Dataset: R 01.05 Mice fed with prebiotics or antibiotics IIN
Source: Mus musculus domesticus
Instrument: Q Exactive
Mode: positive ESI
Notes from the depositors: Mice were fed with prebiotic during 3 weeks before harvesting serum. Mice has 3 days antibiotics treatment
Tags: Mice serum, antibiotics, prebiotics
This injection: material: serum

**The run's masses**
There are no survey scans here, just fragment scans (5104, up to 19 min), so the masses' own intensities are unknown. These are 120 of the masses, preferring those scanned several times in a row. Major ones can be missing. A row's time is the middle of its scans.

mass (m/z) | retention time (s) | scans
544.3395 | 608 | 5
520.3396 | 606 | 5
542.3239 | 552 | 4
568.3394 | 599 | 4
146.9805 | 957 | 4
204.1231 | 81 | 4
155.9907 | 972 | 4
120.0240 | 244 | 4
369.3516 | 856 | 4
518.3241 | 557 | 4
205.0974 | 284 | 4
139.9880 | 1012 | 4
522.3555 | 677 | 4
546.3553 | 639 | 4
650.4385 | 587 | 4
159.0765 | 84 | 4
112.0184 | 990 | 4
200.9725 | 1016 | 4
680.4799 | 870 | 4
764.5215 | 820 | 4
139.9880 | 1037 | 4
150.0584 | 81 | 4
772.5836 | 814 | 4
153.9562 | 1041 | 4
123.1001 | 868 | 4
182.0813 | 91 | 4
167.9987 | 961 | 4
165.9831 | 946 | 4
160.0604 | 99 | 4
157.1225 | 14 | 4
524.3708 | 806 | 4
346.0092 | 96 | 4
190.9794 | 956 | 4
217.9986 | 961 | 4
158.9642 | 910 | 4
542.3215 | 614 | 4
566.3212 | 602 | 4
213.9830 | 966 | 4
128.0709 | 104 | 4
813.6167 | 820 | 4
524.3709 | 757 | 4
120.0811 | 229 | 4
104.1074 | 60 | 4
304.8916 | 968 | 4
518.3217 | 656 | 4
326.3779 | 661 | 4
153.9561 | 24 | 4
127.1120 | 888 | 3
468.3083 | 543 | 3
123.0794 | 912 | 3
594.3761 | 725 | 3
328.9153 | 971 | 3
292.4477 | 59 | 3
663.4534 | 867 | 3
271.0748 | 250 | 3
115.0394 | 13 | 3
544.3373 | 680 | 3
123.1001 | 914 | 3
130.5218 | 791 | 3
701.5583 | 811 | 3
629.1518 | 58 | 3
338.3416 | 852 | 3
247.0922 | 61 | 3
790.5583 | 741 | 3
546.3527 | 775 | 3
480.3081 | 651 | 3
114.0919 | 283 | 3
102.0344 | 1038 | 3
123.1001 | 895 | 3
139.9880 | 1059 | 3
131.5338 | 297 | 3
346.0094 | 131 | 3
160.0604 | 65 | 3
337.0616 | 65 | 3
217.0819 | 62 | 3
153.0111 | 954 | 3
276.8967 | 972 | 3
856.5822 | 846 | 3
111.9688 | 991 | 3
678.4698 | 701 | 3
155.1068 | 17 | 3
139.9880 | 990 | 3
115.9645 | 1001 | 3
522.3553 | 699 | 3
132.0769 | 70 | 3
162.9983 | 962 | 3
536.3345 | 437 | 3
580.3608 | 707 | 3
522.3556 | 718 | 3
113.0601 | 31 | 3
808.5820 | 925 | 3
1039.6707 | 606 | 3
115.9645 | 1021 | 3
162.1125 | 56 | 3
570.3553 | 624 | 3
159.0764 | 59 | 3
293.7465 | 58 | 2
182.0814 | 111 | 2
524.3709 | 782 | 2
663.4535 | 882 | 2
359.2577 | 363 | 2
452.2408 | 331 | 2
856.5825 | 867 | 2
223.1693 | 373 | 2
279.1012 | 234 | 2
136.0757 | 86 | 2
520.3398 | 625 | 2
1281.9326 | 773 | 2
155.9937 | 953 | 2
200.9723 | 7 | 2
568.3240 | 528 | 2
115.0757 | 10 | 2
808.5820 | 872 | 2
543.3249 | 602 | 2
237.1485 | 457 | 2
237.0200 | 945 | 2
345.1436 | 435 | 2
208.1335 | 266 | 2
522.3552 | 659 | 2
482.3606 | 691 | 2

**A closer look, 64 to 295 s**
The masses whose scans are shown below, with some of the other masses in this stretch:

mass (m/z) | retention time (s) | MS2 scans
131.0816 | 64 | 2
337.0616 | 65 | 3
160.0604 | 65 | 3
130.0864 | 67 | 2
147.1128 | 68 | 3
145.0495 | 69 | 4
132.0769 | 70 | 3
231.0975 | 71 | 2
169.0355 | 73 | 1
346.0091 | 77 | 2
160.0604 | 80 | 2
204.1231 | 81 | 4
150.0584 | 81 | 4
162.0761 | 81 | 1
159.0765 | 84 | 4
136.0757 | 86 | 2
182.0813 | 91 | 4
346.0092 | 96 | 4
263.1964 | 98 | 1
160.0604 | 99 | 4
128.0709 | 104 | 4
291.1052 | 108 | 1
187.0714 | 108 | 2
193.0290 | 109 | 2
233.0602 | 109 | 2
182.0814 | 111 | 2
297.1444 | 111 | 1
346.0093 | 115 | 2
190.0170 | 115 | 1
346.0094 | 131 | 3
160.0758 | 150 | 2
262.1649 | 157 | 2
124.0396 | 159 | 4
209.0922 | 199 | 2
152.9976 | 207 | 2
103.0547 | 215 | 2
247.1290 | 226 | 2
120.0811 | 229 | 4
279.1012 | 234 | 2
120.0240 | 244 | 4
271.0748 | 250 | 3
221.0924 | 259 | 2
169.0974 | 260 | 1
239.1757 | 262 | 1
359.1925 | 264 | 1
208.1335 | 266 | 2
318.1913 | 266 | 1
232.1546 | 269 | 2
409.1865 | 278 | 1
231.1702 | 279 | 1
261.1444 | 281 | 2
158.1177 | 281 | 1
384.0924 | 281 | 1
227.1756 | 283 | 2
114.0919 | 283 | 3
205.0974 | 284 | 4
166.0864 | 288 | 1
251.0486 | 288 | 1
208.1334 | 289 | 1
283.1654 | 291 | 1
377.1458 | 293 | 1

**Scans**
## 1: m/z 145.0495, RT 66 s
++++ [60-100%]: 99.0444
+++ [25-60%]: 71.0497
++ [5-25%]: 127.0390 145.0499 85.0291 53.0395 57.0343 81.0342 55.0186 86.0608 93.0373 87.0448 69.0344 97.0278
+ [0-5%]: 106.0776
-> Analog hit: Monomethyl glutaric acid | COC(=O)CCCC(=O)O | [M+H-H2O]+ | delta +15.9949 | +O. That gives C6H9O4+. Likely change: an extra oxygen (hydroxylated or oxidized form). The formula is firmer than the structure.
Fragment ions: 53.0395 = C4H5+; 55.0186 = C3H3O+; 57.0343 = C3H5O+; 69.0344 = C4H5O+; 71.0497 = C4H7O+; 81.0342 = C5H5O+; 85.0291 = C4H5O2+; 87.0448 = C4H7O2+; 99.0444 = C5H7O2+; 127.0390 = C6H7O3+; 145.0499 = C6H9O4+ (precursor)

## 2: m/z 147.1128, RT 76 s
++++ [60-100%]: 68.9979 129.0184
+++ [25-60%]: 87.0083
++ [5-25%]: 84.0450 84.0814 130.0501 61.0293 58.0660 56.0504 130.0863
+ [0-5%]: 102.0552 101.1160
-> The ion is C6H15N2O2+. Estimated probability 0.99.
Fragment ions: 56.0504 = C3H6N+; 58.0660 = C3H8N+; 61.0293 = C2H5O2+; 68.9979 = C3HO2+; 84.0450 = C4H6NO+; 84.0814 = C5H10N+; 102.0552 = C4H8NO2+; 130.0863 = C6H12NO2+

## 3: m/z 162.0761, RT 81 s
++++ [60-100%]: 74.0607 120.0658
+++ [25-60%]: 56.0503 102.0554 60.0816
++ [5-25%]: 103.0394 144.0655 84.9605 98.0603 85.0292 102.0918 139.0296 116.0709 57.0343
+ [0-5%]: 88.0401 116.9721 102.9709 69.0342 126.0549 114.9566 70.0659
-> Likely formula C6H11NO4 ([M+H]+, ion C6H12NO4+). Estimated probability 0.99. Class: Carboxylic acids and derivatives.
Fragment ions: 56.0503 = C3H6N+; 57.0343 = C3H5O+; 60.0816 = C3H10N+; 74.0607 = C3H8NO+; 85.0292 = C4H5O2+; 98.0603 = C5H8NO+; 102.0554 = C4H8NO2+; 103.0394 = C4H7O3+; 116.0709 = C5H10NO2+; 120.0658 = C4H10NO3+; 144.0655 = C6H10NO3+
Possible structures for C6H11NO4 [M+H]+ (probability): N-acetyl-threonine, CC(=O)NC(C(=O)O)C(C)O 16%; other 84%

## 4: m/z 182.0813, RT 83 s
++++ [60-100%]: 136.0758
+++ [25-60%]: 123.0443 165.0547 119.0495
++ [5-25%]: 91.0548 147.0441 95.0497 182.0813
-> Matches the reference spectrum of Tyrosine. Formula C9H11NO3, ion [M+H]+, structure NC(Cc1ccc(O)cc1)C(=O)O.
Fragment ions: 91.0548 = C7H7+; 95.0497 = C6H7O+; 119.0495 = C8H7O+; 123.0443 = C7H7O2+; 136.0758 = C8H10NO+; 147.0441 = C9H7O2+; 165.0547 = C9H9O3+; 182.0813 = C9H12NO3+ (precursor)

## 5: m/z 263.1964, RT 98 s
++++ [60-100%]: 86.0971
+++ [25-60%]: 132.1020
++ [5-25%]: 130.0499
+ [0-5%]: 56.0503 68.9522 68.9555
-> The ion is C12H27N2O4+. Estimated probability 1.00. Class: Carboxylic acids and derivatives.
Fragment ions: 56.0503 = C3H6N+; 86.0971 = C5H12N+; 130.0499 = C5H8NO3+; 132.1020 = C6H14NO2+

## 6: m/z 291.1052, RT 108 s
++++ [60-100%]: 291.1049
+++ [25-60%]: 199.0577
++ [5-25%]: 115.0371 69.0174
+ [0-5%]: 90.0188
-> The ion is C10H20NaO8+. Estimated probability 0.92.
Fragment ions: 115.0371 = C3H8NaO3+; 199.0577 = C7H12NaO5+; 291.1049 = C10H20NaO8+ (precursor)
Possible structures for C10H20O8 [M+Na]+ (probability): CC1(OCC(O)CO)OC(CO)C(O)C(O)C1O 19%; COC1C(O)C(CO)OC(OCC(O)CO)C1O 9%; COC1C(CO)OC(OCC(O)CO)C(O)C1O 8%; COC1C(OCC(O)CO)OC(CO)C(O)C1O 5%; CC1(O)C(O)C(CO)OC(OCC(O)CO)C1O 4%; other 55%

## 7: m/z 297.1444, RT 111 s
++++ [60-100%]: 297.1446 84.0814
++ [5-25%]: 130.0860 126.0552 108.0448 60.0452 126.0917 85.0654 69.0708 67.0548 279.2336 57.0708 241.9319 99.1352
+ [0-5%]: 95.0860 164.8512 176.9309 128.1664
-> The ion is C14H21N2O5+. Estimated probability 1.00. Class: Carboxylic acids and derivatives.
Fragment ions: 57.0708 = C4H9+; 60.0452 = C2H6NO+; 67.0548 = C5H7+; 69.0708 = C5H9+; 84.0814 = C5H10N+; 85.0654 = C5H9O+; 95.0860 = C7H11+; 108.0448 = C6H6NO+; 126.0552 = C6H8NO2+; 126.0917 = C7H12NO+; 130.0860 = C6H12NO2+; 297.1446 = C14H21N2O5+ (precursor)
Possible structures (probability): CC(=O)NC(CCCC[n+]1ccc(CO)c(O)c1)C(=O)O as [M]+ 10%; CC(=O)NC(CCCC[n+]1cc(O)cc(CO)c1)C(=O)O as [M]+ 8%; CC(=O)NC(CCCC[n+]1cc([O-])ccc1CO)C(=O)O as [M]+ 7%; other 75%

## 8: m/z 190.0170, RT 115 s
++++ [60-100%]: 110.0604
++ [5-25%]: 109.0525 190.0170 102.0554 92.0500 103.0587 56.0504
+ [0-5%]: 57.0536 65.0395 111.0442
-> Likely formula C6H7NO4S ([M+H]+, ion C6H8NO4S+). Estimated probability 0.99. Class: Organic sulfuric acids and derivatives.
Fragment ions: 56.0504 = C3H6N+; 65.0395 = C5H5+; 92.0500 = C6H6N+; 102.0554 = C4H8NO2+; 109.0525 = C6H7NO+•; 110.0604 = C6H8NO+; 190.0170 = C6H8NO4S+ (precursor)
Possible structures for C6H7NO4S [M+H]+ (probability): 2-Aminophenyl sulfate, Nc1ccccc1OS(=O)(=O)O 10%; 4-aminophenyl hydrogen sulfate, Nc1ccc(OS(=O)(=O)O)cc1 6%; other 84%

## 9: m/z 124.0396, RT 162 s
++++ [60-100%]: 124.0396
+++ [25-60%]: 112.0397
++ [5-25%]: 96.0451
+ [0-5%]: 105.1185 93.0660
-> Ion formula probably C6H6NO2+. This scan alone may not settle the call. Estimated probability 0.83.
Fragment ions: 96.0451 = C5H6NO+; 124.0396 = C6H6NO2+ (precursor)
Possible structures for C6H5NO2 [M+H]+ (probability): 5-hydroxypyridine-2-carbaldehyde, O=Cc1ccc(O)cn1 7%; 3-hydroxypyridine-2-carbaldehyde, O=Cc1ncccc1O 3%; 4-oxo-1H-pyridine-2-carbaldehyde, O=Cc1cc(=O)cc[nH]1 3%; [1,3]dioxolo[4,5-b]pyridine, c1cnc2c(c1)OCO2 3%; other 84%

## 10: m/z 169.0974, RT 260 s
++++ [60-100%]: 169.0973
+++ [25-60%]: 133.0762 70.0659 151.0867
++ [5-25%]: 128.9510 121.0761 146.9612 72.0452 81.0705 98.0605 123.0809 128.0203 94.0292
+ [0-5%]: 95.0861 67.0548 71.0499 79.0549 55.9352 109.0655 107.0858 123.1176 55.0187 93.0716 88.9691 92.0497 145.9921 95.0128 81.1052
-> The ion is C8H13N2O2+. Estimated probability 0.93.
Fragment ions: 55.0187 = C3H3O+; 67.0548 = C5H7+; 70.0659 = C4H8N+; 71.0499 = C4H7O+; 72.0452 = C3H6NO+; 79.0549 = C6H7+; 81.0705 = C6H9+; 92.0497 = C6H6N+; 94.0292 = C5H4NO+; 95.0128 = C5H3O2+; 95.0861 = C7H11+; 98.0605 = C5H8NO+; 109.0655 = C7H9O+; 121.0761 = C7H9N2+; 133.0762 = C8H9N2+; 151.0867 = C8H11N2O+; 169.0973 = C8H13N2O2+ (precursor)

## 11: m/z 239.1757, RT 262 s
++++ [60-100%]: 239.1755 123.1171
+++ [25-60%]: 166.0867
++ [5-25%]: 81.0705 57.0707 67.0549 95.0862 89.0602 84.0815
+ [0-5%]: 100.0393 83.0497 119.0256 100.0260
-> Likely formula C13H22N2O2 ([M+H]+, ion C13H23N2O2+). Estimated probability 0.98.
Fragment ions: 57.0707 = C4H9+; 67.0549 = C5H7+; 81.0705 = C6H9+; 83.0497 = C5H7O+; 84.0815 = C5H10N+; 95.0862 = C7H11+; 100.0393 = C4H6NO2+; 123.1171 = C9H15+; 166.0867 = C9H12NO2+; 239.1755 = C13H23N2O2+ (precursor)
Possible structures for C13H22N2O2 [M+H]+ (probability): 1-(2,2,6,6-tetramethylpiperidin-4-yl)pyrrolidine-2,5-dione, CC1(C)CC(N2C(=O)CCC2=O)CC(C)(C)N1 49%; 1-(2,2,6,6-tetramethylpiperidin-4-yl)pyrrolidine-2,4-dione, CC1(C)CC(N2CC(=O)CC2=O)CC(C)(C)N1 12%; 3-(2,2,6,6-tetramethylpiperidin-4-yl)pyrrolidine-2,5-dione, CC1(C)CC(C2CC(=O)NC2=O)CC(C)(C)N1 4%; other 35%

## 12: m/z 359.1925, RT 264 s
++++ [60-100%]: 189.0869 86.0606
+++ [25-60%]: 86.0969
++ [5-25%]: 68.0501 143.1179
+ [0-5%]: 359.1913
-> Likely formula C15H26N4O6 ([M+H]+, ion C15H27N4O6+). Estimated probability 0.99.
Fragment ions: 68.0501 = C4H6N+; 86.0606 = C4H8NO+; 86.0969 = C5H12N+; 143.1179 = C7H15N2O+; 189.0869 = C7H13N2O4+; 359.1913 = C15H27N4O6+ (precursor)
Possible structures for C15H26N4O6 [M+H]+ (probability): CC(C)CC(NC(=O)CN)C(=O)N1CC(O)CC1C(=O)NCC(=O)O (in silico) 10%; CCC(C)C(NC(=O)CN)C(=O)N1CC(O)CC1C(=O)NCC(=O)O (in silico) 4%; other 86%

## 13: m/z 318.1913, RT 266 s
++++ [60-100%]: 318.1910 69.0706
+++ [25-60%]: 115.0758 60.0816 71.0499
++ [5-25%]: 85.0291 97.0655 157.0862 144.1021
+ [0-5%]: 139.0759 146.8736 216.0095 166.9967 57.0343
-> The ion is C15H28NO6+. Estimated probability 0.99.
Fragment ions: 57.0343 = C3H5O+; 60.0816 = C3H10N+; 69.0706 = C5H9+; 71.0499 = C4H7O+; 85.0291 = C4H5O2+; 97.0655 = C6H9O+; 115.0758 = C6H11O2+; 139.0759 = C8H11O2+; 144.1021 = C7H14NO2+; 157.0862 = C8H13O3+; 318.1910 = C15H28NO6+ (precursor)

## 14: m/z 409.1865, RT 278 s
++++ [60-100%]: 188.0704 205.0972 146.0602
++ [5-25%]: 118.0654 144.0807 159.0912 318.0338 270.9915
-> The ion is C22H25N4O4+. Estimated probability 0.99. Class: Indoles and derivatives.
Fragment ions: 118.0654 = C8H8N+; 144.0807 = C10H10N+; 146.0602 = C9H8NO+; 205.0972 = C11H13N2O2+

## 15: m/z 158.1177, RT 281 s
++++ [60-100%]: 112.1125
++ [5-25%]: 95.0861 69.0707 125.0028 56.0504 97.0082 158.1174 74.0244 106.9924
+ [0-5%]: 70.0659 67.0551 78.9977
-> The ion is C8H16NO2+. Estimated probability 0.99.
Fragment ions: 56.0504 = C3H6N+; 69.0707 = C5H9+; 74.0244 = C2H4NO2+; 95.0861 = C7H11+; 112.1125 = C7H14N+; 158.1174 = C8H16NO2+ (precursor)
Possible structures for C8H15NO2 [M+H]+ (probability): 2-aminooct-5-enoic acid, CCC=CCCC(N)C(=O)O 28%; 5-propylpyrrolidine-2-carboxylic acid, CCCC1CCC(C(=O)O)N1 4%; other 68%

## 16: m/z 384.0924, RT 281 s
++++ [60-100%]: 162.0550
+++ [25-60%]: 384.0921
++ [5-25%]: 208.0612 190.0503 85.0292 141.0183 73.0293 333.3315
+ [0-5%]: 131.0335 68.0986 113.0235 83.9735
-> Likely formula C16H17NO10 ([M+H]+, ion C16H18NO10+). Estimated probability 0.99.
Fragment ions: 73.0293 = C3H5O2+; 85.0292 = C4H5O2+; 113.0235 = C5H5O3+; 131.0335 = C5H7O4+; 141.0183 = C6H5O4+; 162.0550 = C9H8NO2+; 190.0503 = C10H8NO3+; 208.0612 = C10H10NO4+; 384.0921 = C16H18NO10+ (precursor)

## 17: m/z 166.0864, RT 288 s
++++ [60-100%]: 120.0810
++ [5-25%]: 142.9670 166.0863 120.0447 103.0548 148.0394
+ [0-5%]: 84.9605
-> The ion is C9H12NO2+. Estimated probability 1.00. Class: Carboxylic acids and derivatives.
Fragment ions: 103.0548 = C8H7+; 120.0447 = C7H6NO+; 120.0810 = C8H10N+; 166.0863 = C9H12NO2+ (precursor)

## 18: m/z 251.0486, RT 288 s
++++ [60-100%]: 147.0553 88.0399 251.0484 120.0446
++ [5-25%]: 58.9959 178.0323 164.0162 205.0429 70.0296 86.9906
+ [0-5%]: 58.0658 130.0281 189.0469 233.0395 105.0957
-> Likely formula C11H10N2O3S ([M+H]+, ion C11H11N2O3S+). Estimated probability 0.99.
Fragment ions: 58.9959 = C2H3S+; 70.0296 = C3H4NO+; 86.9906 = C3H3OS+; 88.0399 = C3H6NO2+; 120.0446 = C7H6NO+; 147.0553 = C8H7N2O+; 178.0323 = C9H8NOS+; 251.0484 = C11H11N2O3S+ (precursor)
Possible structures for C11H10N2O3S [M+H]+ (probability): O=C(O)C1CSC2(N1)C(=O)Nc1ccccc12 26%; O=C(O)C1CSC2Nc3ccccc3C(=O)N21 (in silico) 9%; other 65%

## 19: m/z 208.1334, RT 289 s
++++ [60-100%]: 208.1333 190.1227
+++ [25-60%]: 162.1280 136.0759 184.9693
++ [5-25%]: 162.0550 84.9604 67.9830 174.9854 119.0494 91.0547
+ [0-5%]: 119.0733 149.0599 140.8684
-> The ion is C12H18NO2+. Estimated probability 1.00.
Fragment ions: 91.0547 = C7H7+; 119.0494 = C8H7O+; 136.0759 = C8H10NO+; 149.0599 = C9H9O2+; 162.1280 = C11H16N+; 190.1227 = C12H16NO+; 208.1333 = C12H18NO2+ (precursor)

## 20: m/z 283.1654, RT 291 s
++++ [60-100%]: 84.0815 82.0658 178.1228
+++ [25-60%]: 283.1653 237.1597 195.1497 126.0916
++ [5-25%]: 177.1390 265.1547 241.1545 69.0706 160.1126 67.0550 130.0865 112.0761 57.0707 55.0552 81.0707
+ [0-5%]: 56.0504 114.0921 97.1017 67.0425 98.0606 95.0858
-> The ion is C14H23N2O4+. Estimated probability 0.98.
Fragment ions: 55.0552 = C4H7+; 56.0504 = C3H6N+; 57.0707 = C4H9+; 67.0550 = C5H7+; 69.0706 = C5H9+; 81.0707 = C6H9+; 82.0658 = C5H8N+; 84.0815 = C5H10N+; 112.0761 = C6H10NO+; 114.0921 = C6H12NO+; 126.0916 = C7H12NO+; 130.0865 = C6H12NO2+; 160.1126 = C11H14N+; 177.1390 = C11H17N2+; 178.1228 = C11H16NO+; 195.1497 = C11H19N2O+; 283.1653 = C14H23N2O4+ (precursor)
Possible structures for C14H22N2O4 [M+H]+ (probability): C#CCCCC(=O)NCCCCC(NC(C)=O)C(=O)O (in silico) 7%; CC(=O)NC(CCCCN1CCC=C(C=O)C1)C(=O)O 4%; other 89%

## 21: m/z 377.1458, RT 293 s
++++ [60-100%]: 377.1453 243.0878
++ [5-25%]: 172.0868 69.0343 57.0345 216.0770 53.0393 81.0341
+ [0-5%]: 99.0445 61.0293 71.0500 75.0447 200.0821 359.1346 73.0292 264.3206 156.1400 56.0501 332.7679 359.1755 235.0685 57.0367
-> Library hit: Riboflavin; C17H20N4O6; [M+H]+; Cc1cc2nc3c(O)nc(=O)nc-3n(CC(O)C(O)C(O)CO)c2cc1C.
Fragment ions: 53.0393 = C4H5+; 57.0345 = C3H5O+; 61.0293 = C2H5O2+; 69.0343 = C4H5O+; 71.0500 = C4H7O+; 73.0292 = C3H5O2+; 75.0447 = C3H7O2+; 81.0341 = C5H5O+; 99.0445 = C5H7O2+; 172.0868 = C10H10N3+; 200.0821 = C11H10N3O+; 216.0770 = C11H10N3O2+; 377.1453 = C17H21N4O6+ (precursor)

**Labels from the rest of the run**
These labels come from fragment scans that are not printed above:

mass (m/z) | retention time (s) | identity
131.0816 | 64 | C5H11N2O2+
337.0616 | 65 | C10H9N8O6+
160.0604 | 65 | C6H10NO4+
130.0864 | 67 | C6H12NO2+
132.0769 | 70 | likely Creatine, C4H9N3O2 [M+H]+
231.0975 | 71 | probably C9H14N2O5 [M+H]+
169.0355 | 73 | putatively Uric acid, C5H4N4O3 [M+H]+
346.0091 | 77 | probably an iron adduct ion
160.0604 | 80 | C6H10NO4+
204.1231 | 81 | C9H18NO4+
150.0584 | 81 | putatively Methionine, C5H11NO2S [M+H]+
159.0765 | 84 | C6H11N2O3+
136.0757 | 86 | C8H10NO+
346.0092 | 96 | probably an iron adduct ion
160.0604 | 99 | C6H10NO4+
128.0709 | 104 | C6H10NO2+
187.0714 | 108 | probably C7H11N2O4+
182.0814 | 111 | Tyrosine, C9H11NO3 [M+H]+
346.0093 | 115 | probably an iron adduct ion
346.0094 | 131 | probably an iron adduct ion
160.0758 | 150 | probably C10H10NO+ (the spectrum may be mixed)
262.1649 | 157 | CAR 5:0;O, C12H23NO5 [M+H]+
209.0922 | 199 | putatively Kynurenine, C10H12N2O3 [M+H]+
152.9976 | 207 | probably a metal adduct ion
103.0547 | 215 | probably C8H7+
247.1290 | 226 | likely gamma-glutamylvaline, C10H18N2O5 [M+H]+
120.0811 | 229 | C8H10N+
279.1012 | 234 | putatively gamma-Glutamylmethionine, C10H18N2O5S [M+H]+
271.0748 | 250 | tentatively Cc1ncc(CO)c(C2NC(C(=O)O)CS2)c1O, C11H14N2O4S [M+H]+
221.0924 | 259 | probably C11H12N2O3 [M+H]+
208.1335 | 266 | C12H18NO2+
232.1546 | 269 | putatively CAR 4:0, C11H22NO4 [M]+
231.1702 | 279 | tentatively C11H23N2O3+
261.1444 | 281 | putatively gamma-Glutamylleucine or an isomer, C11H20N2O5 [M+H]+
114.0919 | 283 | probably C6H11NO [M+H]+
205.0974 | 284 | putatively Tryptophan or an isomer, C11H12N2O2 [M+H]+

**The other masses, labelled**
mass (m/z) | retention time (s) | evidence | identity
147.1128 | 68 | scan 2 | C6H15N2O2+
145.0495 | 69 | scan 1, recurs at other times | C6H9O4+ (perhaps background, or a peak's tail)
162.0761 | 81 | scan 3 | probably C6H11NO4 [M+H]+
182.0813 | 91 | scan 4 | putatively Tyrosine, C9H11NO3 [M+H]+
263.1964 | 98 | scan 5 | C12H27N2O4+
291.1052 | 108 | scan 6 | C10H20NaO8+
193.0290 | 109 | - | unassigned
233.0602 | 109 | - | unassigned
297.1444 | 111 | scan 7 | C14H21N2O5+
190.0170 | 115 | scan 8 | probably C6H7NO4S [M+H]+
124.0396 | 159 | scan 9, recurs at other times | tentatively C6H6NO2+ (perhaps background, or a peak's tail)
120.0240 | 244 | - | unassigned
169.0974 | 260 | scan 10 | C8H13N2O2+
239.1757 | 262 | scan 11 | probably C13H22N2O2 [M+H]+
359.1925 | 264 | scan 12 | probably C15H26N4O6 [M+H]+
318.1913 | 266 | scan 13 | C15H28NO6+
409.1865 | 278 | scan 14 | C22H25N4O4+
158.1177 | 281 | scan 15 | C8H16NO2+
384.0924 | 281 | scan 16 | probably C16H17NO10 [M+H]+
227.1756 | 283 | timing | probably [2M+H]+ of the molecule that gives 114.0919 (C6H11NO)
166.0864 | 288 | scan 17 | C9H12NO2+
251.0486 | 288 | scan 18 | probably C11H10N2O3S [M+H]+
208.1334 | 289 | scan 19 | C12H18NO2+
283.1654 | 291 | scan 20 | C14H23N2O4+
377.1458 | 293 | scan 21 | putatively Riboflavin, C17H20N4O6 [M+H]+

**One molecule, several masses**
- At 283 s, 2 masses probably come from one molecule, C6H11NO: 114.0919 [M+H]+ and 227.1756 [2M+H]+.